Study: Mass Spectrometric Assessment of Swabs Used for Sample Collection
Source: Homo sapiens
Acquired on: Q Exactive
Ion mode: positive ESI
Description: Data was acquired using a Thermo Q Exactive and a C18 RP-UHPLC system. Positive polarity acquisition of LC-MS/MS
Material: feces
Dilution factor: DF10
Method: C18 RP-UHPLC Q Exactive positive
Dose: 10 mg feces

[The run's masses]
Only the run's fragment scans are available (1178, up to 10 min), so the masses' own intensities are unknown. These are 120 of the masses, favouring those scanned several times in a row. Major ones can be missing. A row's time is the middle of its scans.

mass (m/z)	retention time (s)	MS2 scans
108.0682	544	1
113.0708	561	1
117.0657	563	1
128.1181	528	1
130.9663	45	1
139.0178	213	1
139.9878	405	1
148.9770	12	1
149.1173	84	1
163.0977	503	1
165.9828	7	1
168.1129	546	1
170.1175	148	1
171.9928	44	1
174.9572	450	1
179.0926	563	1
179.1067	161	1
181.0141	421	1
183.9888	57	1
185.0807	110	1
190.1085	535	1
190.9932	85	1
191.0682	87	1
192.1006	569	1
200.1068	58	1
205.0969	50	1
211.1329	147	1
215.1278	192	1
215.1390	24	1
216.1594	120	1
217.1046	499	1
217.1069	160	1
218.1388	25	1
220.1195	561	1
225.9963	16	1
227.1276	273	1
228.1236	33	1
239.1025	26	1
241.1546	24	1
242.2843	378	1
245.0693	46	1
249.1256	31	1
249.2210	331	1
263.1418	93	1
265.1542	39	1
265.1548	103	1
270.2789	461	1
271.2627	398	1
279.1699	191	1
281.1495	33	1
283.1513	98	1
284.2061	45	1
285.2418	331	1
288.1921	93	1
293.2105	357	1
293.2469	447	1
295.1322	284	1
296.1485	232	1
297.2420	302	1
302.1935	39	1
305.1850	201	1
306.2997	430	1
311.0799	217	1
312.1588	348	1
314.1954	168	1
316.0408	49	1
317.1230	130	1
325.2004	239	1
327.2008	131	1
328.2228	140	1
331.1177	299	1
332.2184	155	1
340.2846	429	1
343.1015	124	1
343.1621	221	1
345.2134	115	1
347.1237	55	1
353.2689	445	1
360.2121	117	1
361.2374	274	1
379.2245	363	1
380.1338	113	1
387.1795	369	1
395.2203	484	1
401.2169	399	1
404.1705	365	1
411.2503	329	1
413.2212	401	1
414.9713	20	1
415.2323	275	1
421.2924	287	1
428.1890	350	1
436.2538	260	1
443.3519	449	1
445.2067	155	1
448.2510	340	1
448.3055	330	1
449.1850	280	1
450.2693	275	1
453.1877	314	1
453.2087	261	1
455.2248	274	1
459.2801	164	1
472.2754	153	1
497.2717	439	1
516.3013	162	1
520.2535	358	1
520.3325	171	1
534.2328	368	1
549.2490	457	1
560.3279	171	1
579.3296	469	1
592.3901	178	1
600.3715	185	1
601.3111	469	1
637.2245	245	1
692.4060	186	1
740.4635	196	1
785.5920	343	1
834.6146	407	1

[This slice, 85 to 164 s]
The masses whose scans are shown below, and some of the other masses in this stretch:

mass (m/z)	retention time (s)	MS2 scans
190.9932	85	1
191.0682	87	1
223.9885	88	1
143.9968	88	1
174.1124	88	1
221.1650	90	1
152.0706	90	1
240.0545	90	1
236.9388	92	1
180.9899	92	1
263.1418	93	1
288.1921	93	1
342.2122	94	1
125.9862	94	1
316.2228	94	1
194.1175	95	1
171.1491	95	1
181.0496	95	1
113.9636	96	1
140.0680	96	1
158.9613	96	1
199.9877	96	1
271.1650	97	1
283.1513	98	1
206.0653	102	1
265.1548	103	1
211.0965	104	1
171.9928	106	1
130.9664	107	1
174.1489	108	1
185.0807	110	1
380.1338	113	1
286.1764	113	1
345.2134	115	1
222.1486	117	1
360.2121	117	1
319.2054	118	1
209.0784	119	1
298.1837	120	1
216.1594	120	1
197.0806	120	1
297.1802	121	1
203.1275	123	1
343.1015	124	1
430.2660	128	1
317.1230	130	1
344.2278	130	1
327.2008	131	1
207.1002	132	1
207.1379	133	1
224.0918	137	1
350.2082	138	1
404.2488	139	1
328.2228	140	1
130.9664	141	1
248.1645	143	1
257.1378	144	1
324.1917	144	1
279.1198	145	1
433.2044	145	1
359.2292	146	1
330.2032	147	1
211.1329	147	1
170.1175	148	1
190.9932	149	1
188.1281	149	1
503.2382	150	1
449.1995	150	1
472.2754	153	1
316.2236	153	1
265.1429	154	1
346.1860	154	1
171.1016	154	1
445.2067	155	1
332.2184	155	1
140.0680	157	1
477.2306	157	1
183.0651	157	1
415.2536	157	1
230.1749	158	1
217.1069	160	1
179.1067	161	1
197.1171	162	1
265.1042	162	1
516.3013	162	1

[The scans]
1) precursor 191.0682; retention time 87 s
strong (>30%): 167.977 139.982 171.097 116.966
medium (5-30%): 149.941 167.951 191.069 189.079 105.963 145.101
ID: Best ion formula, uncertain: C9H12NaO3+. Another ion of the same compound would help confirm this. Some main peaks are unassigned, so the spectrum may be mixed.

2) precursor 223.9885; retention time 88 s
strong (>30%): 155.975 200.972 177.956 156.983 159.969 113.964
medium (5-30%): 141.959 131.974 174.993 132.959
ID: Reads as inorganic or metal-containing ion.

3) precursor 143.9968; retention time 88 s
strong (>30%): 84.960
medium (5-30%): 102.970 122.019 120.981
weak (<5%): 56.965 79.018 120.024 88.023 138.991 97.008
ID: Reads as inorganic or metal-containing ion.

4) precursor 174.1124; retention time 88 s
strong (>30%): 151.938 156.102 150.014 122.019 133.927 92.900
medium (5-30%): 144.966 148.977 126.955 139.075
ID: The ion is C8H16NO3+. Some main peaks are unassigned, so the spectrum may be mixed.

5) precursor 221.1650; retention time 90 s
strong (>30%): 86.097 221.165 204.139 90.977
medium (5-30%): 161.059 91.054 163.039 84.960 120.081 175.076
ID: Ion C13H21N2O+, likely [M+H]+ of C13H20N2O; structure open. This spectrum alone may not be enough to confirm it.
Ranked candidates for C13H20N2O [M+H]+:
- N-(5-aminopentyl)-2-phenylacetamide, NCCCCCNC(=O)Cc1ccccc1 (in silico): 16%
- none of these: 84%
Fragment ions:
- 86.097 C5H12N+
- 91.054 C7H7+
- 120.081 C8H10N+
- 204.139 C13H18NO+ loss of NH3
- 221.165 C13H21N2O+ (precursor)

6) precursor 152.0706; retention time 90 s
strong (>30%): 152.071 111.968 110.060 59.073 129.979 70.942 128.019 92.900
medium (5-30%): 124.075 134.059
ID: Ion C8H10NO2+, likely [M+H]+ of C8H9NO2; structure open.

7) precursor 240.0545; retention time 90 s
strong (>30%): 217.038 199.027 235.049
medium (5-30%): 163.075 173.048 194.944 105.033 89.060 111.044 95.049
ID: Reads as metal adduct ion.

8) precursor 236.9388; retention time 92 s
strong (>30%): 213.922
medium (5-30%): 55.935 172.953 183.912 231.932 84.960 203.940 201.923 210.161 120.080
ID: Reads as inorganic or metal-containing ion.

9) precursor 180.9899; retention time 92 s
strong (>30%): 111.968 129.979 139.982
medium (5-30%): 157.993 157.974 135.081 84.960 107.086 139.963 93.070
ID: Unknown.

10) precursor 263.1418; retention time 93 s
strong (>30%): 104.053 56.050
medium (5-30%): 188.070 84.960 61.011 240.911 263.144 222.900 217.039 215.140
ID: Ion C11H23N2O3S+, likely [M+H]+ of C11H22N2O3S; structure open. Class: Carboxylic acids and derivatives.
Fragment ions:
- 56.050 C3H6N+
- 61.011 C2H5S+
- 104.053 C4H10NS+
- 215.140 C10H19N2O3+ loss of CH4S
- 263.144 C11H23N2O3S+ (precursor)

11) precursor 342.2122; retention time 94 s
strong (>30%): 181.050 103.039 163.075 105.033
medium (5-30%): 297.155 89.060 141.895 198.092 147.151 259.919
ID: Ion C14H32NO8+, likely [M+NH4]+ of C14H28O8; structure open. A better scan would help confirm this.
Fragment ions:
- 89.060 C4H9O2+
- 103.039 C4H7O3+
- 105.033 C7H5O+
- 163.075 C10H11O2+
- 181.050 C9H9O4+
- 297.155 C12H25O8+ loss of C2H7N

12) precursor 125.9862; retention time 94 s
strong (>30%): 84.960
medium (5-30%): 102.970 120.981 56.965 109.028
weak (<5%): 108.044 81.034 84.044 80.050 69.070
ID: Reads as calcium adduct ion (CaC3H4NO2+).

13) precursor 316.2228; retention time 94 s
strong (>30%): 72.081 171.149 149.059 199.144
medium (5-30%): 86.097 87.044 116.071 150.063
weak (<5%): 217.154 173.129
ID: [M+H]+ of C15H29N3O4; a weak lead is CC(C)C(N)C(=O)NC(C(=O)NC(C(=O)O)C(C)C)C(C)C or something close to it. Class: Polypeptides.
Fragment ions:
- 72.081 C4H10N+
- 86.097 C5H12N+
- 87.044 C4H7O2+
- 116.071 C5H10NO2+
- 149.059 C9H9O2+
- 171.149 C9H19N2O+
- 173.129 C8H17N2O2+
- 199.144 C10H19N2O2+
- 217.154 C10H21N2O3+ loss of C5H9NO

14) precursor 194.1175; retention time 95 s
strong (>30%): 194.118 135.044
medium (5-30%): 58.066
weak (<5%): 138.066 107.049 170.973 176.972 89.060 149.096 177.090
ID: [M]+ of C11H16NO2; a weak lead is (4-carboxyphenyl)methyl-trimethylazanium, C[N+](C)(C)Cc1ccc(C(=O)O)cc1 or something close to it.
Ranked candidates for C11H16NO2 [M]+:
- (4-carboxyphenyl)methyl-trimethylazanium, C[N+](C)(C)Cc1ccc(C(=O)O)cc1: 34%
- (3-carboxyphenyl)methyl-trimethylazanium, C[N+](C)(C)Cc1cccc(C(=O)O)c1: 6%
- none of these: 60%
Fragment ions:
- 58.066 C3H8N+
- 107.049 C7H7O+ loss of C4H9NO
- 135.044 C8H7O2+ loss of C3H9N
- 194.118 C11H16NO2+ (precursor)

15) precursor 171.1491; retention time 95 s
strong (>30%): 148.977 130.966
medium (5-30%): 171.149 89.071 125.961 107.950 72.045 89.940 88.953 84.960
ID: Best ion formula, uncertain: C9H19N2O+. Some main peaks are unassigned, so the spectrum may be mixed.

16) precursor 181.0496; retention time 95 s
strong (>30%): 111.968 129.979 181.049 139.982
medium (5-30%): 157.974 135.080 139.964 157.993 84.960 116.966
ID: Best ion formula, uncertain: C9H9O4+. Another ion of the same compound would help confirm this. Some main peaks are unassigned, so the spectrum may be mixed.

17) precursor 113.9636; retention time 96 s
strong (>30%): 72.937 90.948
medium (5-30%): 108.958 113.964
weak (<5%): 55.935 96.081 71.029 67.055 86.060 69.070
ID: Reads as iron adduct ion (FeC2H4NO+).

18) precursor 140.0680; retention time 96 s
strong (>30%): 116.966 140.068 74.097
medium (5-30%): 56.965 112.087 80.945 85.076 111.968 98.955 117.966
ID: Best ion formula, uncertain: C5H11NNaO2+. This spectrum alone may not be enough to confirm it. Some main peaks are unassigned, so the spectrum may be mixed.

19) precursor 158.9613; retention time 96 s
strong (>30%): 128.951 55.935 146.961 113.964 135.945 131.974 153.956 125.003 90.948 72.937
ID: Reads as salt cluster ion.

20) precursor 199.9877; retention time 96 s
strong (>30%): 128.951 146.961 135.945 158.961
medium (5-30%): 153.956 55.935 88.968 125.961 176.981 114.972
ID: Reads as inorganic or metal-containing ion.

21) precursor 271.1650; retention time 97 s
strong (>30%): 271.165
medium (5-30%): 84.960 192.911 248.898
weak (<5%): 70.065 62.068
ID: The ion is C13H23N2O4+. A better scan would help confirm this.

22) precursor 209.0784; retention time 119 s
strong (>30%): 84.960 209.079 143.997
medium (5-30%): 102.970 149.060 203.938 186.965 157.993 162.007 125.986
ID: The ion is C9H14NaO4+. Another ion of the same compound would help confirm this. Some main peaks are unassigned, so the spectrum may be mixed.

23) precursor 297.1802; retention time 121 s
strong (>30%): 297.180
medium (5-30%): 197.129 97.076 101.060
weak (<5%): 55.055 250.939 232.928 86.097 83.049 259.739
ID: Best ion formula, uncertain: C15H25N2O4+.
Fragment ions:
- 55.055 C4H7+
- 83.049 C5H7O+
- 86.097 C5H12N+
- 97.076 C5H9N2+
- 101.060 C5H9O2+
- 197.129 C10H17N2O2+
- 297.180 C15H25N2O4+ (precursor)

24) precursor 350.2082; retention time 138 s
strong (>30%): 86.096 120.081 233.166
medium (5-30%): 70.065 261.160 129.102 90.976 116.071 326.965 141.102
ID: [M+H]+ of C18H27N3O4; a weak lead is Phe-Ile-Ala, CCC(C)C(NC(=O)C(N)Cc1ccccc1)C(=O)NC(C)C(=O)O or something close to it. Class: Polypeptides.
Ranked candidates for C18H27N3O4 [M+H]+:
- Phe-Ile-Ala, CCC(C)C(NC(=O)C(N)Cc1ccccc1)C(=O)NC(C)C(=O)O: 6%
- Leu-Phe-Ala, CC(C)CC(N)C(=O)NC(Cc1ccccc1)C(=O)NC(C)C(=O)O: 6%
- Ile-Phe-Ala, CCC(C)C(N)C(=O)NC(Cc1ccccc1)C(=O)NC(C)C(=O)O: 4%
- Phe-Ala-Ile, CCC(C)C(NC(=O)C(C)NC(=O)C(N)Cc1ccccc1)C(=O)O: 3%
- none of these: 81%
Fragment ions:
- 70.065 C4H8N+
- 86.096 C5H12N+
- 116.071 C5H10NO2+
- 120.081 C8H10N+
- 129.102 C6H13N2O+
- 141.102 C7H13N2O+
- 233.166 C14H21N2O+
- 261.160 C15H21N2O2+ loss of C3H7NO2

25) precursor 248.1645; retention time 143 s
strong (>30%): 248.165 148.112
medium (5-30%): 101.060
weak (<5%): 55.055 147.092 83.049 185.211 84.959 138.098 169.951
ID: Best ion formula, uncertain: C15H22NO2+. Another ion of the same compound would help confirm this.
Fragment ions:
- 55.055 C4H7+
- 83.049 C5H7O+
- 101.060 C5H9O2+
- 148.112 C10H14N+
- 248.165 C15H22NO2+ (precursor)

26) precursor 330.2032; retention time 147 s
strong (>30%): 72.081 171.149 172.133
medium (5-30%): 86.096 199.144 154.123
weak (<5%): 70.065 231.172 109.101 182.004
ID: Best ion formula, uncertain: C15H28N3O5+. A better scan would help confirm this.
Fragment ions:
- 70.065 C4H8N+
- 72.081 C4H10N+
- 86.096 C5H12N+
- 154.123 C9H16NO+
- 171.149 C9H19N2O+
- 172.133 C9H18NO2+
- 199.144 C10H19N2O2+

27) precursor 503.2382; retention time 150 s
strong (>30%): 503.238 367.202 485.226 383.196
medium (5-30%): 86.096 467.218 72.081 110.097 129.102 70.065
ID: Ion C26H35N2O8+, likely [M+H]+ of C26H34N2O8; structure open.
Fragment ions:
- 70.065 C4H8N+
- 72.081 C4H10N+
- 86.096 C5H12N+
- 110.097 C7H12N+
- 129.102 C6H13N2O+
- 367.202 C22H27N2O3+
- 383.196 C22H27N2O4+
- 467.218 C26H31N2O6+ loss of 2 H2O
- 503.238 C26H35N2O8+ (precursor)

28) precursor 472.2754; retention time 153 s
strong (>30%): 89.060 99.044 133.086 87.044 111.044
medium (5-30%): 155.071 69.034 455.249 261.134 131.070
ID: Ion C20H42NO11+, likely [M+NH4]+ of C20H38O11; structure open.
Ranked candidates for C20H38O11 [M+NH4]+:
- OCCOCCOCCOCCOC1COC2C(OCCOCCOCCO)COC12 (in silico): 12%
- OCCOCCOCCOCCOC=COC=COCCOCCOCCOCCO (in silico): 3%
- none of these: 85%
Fragment ions:
- 69.034 C4H5O+
- 87.044 C4H7O2+
- 89.060 C4H9O2+
- 99.044 C5H7O2+
- 111.044 C6H7O2+
- 131.070 C6H11O3+
- 133.086 C6H13O3+
- 155.071 C8H11O3+
- 455.249 C20H39O11+ loss of NH3

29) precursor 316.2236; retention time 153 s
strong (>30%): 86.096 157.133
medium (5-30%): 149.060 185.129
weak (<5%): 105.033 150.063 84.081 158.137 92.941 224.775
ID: Ion C15H30N3O4+, likely [M+H]+ of C15H29N3O4; structure open.
Ranked candidates for C15H29N3O4 [M+H]+:
- Ala-Ile-Ile, CCC(C)C(NC(=O)C(NC(=O)C(C)N)C(C)CC)C(=O)O: 8%
- Ala-Ile-Leu, CCC(C)C(NC(=O)C(C)N)C(=O)NC(CC(C)C)C(=O)O: 6%
- Ala-Leu-Ile, CCC(C)C(NC(=O)C(CC(C)C)NC(=O)C(C)N)C(=O)O: 5%
- Ala-Leu-Leu, CC(C)CC(NC(=O)C(CC(C)C)NC(=O)C(C)N)C(=O)O: 3%
- none of these: 78%
Fragment ions:
- 86.096 C5H12N+
- 149.060 C9H9O2+
- 157.133 C8H17N2O+
- 185.129 C9H17N2O2+

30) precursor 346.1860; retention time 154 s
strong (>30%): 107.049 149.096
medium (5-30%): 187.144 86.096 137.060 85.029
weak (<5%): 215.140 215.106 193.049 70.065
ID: Ion C16H28NO7+, likely [M+NH4]+ of C16H24O7; structure open.
Ranked candidates for C16H24O7 [M+NH4]+:
- Rhododendrin, CC(CCc1ccc(O)cc1)OC1OC(CO)C(O)C(O)C1O: 42%
- CC(O)CCc1ccc(OC2OC(CO)C(O)C(O)C2O)cc1: 19%
- CC(CCc1ccc(O)cc1)OC1C(O)C(O)OC(CO)C1O: 3%
- none of these: 36%
Fragment ions:
- 85.029 C4H5O2+
- 107.049 C7H7O+
- 137.060 C8H9O2+
- 149.096 C10H13O+
- 215.106 C14H15O2+

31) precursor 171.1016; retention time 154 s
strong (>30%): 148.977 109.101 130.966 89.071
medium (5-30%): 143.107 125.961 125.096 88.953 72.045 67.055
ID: Ion C9H15O3+, likely [M+H]+ of C9H14O3; structure open. Some main peaks are unassigned, so the spectrum may be mixed.

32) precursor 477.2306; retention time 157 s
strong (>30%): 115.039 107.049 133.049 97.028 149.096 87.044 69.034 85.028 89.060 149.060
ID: Appears at about the same time as scan 28, and the two masses fit one molecule, C20H38O11, as [M+NH4]+ there and [M+Na]+ here. So this ion is probably C20H38NaO11+.
Fragment ions:
- 69.034 C4H5O+
- 85.028 C4H5O2+
- 87.044 C4H7O2+
- 89.060 C4H9O2+
- 97.028 C5H5O2+
- 107.049 C7H7O+
- 115.039 C5H7O3+
- 133.049 C5H9O4+
- 149.060 C9H9O2+
- 149.096 C10H13O+

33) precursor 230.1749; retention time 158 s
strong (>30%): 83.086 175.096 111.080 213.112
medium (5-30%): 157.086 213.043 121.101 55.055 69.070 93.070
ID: The ion is C12H24NO3+.
Ranked candidates for C12H23NO3 [M+H]+:
- CC(C)CNC(=O)CCCCCCC(=O)O (in silico): 9%
- 8-(butylamino)-8-oxooctanoic acid, CCCCNC(=O)CCCCCCC(=O)O: 8%
- 8-(diethylamino)-8-oxooctanoic acid, CCN(CC)C(=O)CCCCCCC(=O)O: 4%
- none of these: 79%
Fragment ions:
- 55.055 C4H7+
- 69.070 C5H9+
- 83.086 C6H11+
- 93.070 C7H9+
- 111.080 C7H11O+
- 121.101 C9H13+
- 157.086 C8H13O3+ loss of C4H11N

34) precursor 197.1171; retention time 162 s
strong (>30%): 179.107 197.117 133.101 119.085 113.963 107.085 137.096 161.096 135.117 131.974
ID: Best ion formula, uncertain: C11H17O3+.
Ranked candidates for C11H16O3 [M+H]+:
- Loliolide, CC1(C)CC(O)CC2(C)OC(=O)C=C12: 11%
- none of these: 89%
Fragment ions:
- 107.085 C8H11+ loss of C3H6O3
- 119.085 C9H11+ loss of C2H6O3
- 133.101 C10H13+ loss of CH2O2 + H2O
- 135.117 C10H15+ loss of CH2O3
- 137.096 C9H13O+ loss of C2H4O2
- 161.096 C11H13O+ loss of 2 H2O
- 179.107 C11H15O2+ loss of H2O
- 197.117 C11H17O3+ (precursor)

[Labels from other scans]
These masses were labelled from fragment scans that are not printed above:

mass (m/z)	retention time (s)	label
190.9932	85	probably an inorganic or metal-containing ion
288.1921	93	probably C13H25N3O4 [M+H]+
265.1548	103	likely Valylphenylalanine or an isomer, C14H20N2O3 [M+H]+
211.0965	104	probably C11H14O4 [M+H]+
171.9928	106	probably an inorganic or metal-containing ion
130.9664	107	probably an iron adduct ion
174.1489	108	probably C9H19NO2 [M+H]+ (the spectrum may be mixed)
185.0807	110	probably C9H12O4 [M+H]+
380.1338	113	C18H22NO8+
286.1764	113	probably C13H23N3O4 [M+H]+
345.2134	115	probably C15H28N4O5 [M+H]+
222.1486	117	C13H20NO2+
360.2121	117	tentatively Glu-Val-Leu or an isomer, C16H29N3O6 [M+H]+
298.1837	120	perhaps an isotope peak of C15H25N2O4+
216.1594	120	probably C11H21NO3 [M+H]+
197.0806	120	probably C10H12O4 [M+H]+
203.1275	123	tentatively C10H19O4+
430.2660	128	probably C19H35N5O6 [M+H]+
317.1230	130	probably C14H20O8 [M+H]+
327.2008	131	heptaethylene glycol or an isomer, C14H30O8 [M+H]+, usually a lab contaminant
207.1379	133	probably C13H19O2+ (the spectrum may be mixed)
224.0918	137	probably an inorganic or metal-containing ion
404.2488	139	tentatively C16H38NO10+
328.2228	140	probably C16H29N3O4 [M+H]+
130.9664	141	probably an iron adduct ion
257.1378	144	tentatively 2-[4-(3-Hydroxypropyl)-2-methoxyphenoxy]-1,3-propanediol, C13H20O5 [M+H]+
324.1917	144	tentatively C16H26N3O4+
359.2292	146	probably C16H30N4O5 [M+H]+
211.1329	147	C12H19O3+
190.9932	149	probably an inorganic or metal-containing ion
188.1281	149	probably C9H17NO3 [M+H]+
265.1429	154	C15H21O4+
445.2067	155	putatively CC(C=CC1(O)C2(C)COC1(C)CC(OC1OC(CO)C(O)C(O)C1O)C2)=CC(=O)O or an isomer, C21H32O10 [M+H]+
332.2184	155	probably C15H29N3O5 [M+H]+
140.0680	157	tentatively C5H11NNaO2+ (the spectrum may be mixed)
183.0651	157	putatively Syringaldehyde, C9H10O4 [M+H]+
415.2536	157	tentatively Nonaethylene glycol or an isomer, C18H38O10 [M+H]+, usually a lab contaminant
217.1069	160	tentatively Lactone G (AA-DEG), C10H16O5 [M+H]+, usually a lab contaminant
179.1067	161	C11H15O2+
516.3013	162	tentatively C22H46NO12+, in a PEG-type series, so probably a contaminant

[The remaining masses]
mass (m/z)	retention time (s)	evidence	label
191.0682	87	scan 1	tentatively C9H12NaO3+ (the spectrum may be mixed)
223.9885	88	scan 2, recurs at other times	probably an inorganic or metal-containing ion (perhaps background, or a peak's tail)
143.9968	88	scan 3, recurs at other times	probably an inorganic or metal-containing ion (perhaps background, or a peak's tail)
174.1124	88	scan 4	probably C8H16NO3+ (the spectrum may be mixed)
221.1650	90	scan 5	probably C13H20N2O [M+H]+
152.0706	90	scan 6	probably C8H9NO2 [M+H]+
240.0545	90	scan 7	probably a metal adduct ion
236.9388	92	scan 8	probably an inorganic or metal-containing ion
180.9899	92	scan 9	not assigned
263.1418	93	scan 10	probably C11H22N2O3S [M+H]+
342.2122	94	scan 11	probably C14H28O8 [M+NH4]+
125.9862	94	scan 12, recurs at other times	probably a calcium adduct ion (perhaps background, or a peak's tail)
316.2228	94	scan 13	tentatively CC(C)C(N)C(=O)NC(C(=O)NC(C(=O)O)C(C)C)C(C)C or an isomer, C15H29N3O4 [M+H]+
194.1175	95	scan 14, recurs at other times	tentatively (4-carboxyphenyl)methyl-trimethylazanium or an isomer, C11H16NO2 [M]+, usually a lab contaminant (perhaps background, or a peak's tail)
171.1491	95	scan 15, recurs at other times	tentatively C9H19N2O+ (the spectrum may be mixed) (perhaps background, or a peak's tail)
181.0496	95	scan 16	tentatively C9H9O4+ (the spectrum may be mixed)
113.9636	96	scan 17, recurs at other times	probably an iron adduct ion (perhaps background, or a peak's tail)
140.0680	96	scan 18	tentatively C5H11NNaO2+ (the spectrum may be mixed)
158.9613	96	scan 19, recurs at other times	probably a salt cluster ion (perhaps background, or a peak's tail)
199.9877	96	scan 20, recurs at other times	probably an inorganic or metal-containing ion (perhaps background, or a peak's tail)
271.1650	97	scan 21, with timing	probably [M+H-NH3]+ of the molecule that gives 288.1921 (C13H25N3O4)
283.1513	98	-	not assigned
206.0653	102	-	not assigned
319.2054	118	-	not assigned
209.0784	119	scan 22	probably C9H14NaO4+ (the spectrum may be mixed)
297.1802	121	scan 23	tentatively C15H25N2O4+
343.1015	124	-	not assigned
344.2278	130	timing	probably [M+NH4]+ of the molecule that gives 327.2008 (heptaethylene glycol or an isomer), usually a lab contaminant
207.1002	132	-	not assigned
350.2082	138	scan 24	tentatively Phe-Ile-Ala or an isomer, C18H27N3O4 [M+H]+
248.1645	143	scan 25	tentatively C15H22NO2+
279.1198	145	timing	probably [M+Na]+ of the molecule that gives 257.1378 (C13H20O5)
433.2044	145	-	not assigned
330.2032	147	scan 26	tentatively C15H28N3O5+
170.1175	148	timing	probably [M+H-H2O]+ of the molecule that gives 188.1281 (C9H17NO3)
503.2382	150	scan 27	probably C26H34N2O8 [M+H]+
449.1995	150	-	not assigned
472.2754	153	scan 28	probably C20H38O11 [M+NH4]+, in a PEG-type series, so probably a contaminant
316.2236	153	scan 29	probably C15H29N3O4 [M+H]+
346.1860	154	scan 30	probably C16H24O7 [M+NH4]+
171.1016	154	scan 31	probably C9H14O3 [M+H]+ (the spectrum may be mixed)
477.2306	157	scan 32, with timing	probably [M+Na]+ of the molecule that gives 472.2754 (C20H38O11), in a PEG-type series, so probably a contaminant
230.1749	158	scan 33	C12H24NO3+
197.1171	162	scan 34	tentatively C11H17O3+
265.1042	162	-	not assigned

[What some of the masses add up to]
- At 93 s, 2 masses probably come from one molecule, C13H25N3O4: 288.1921 [M+H]+ and 271.1650 [M+H-NH3]+.
- At 131 s, 2 masses probably come from one molecule, heptaethylene glycol or an isomer (C14H30O8), usually a lab contaminant: 327.2008 [M+H]+ and 344.2278 [M+NH4]+.
- At 144 s, 2 masses probably come from one molecule, tentatively 2-[4-(3-Hydroxypropyl)-2-methoxyphenoxy]-1,3-propanediol (C13H20O5): 257.1378 [M+H]+ and 279.1198 [M+Na]+.
- At 149 s, 2 masses probably come from one molecule, C9H17NO3: 188.1281 [M+H]+ and 170.1175 [M+H-H2O]+.
- At 153 s, 2 masses probably come from one molecule, C20H38O11, in a PEG-type series, so probably a contaminant: 472.2754 [M+NH4]+ and 477.2306 [M+Na]+.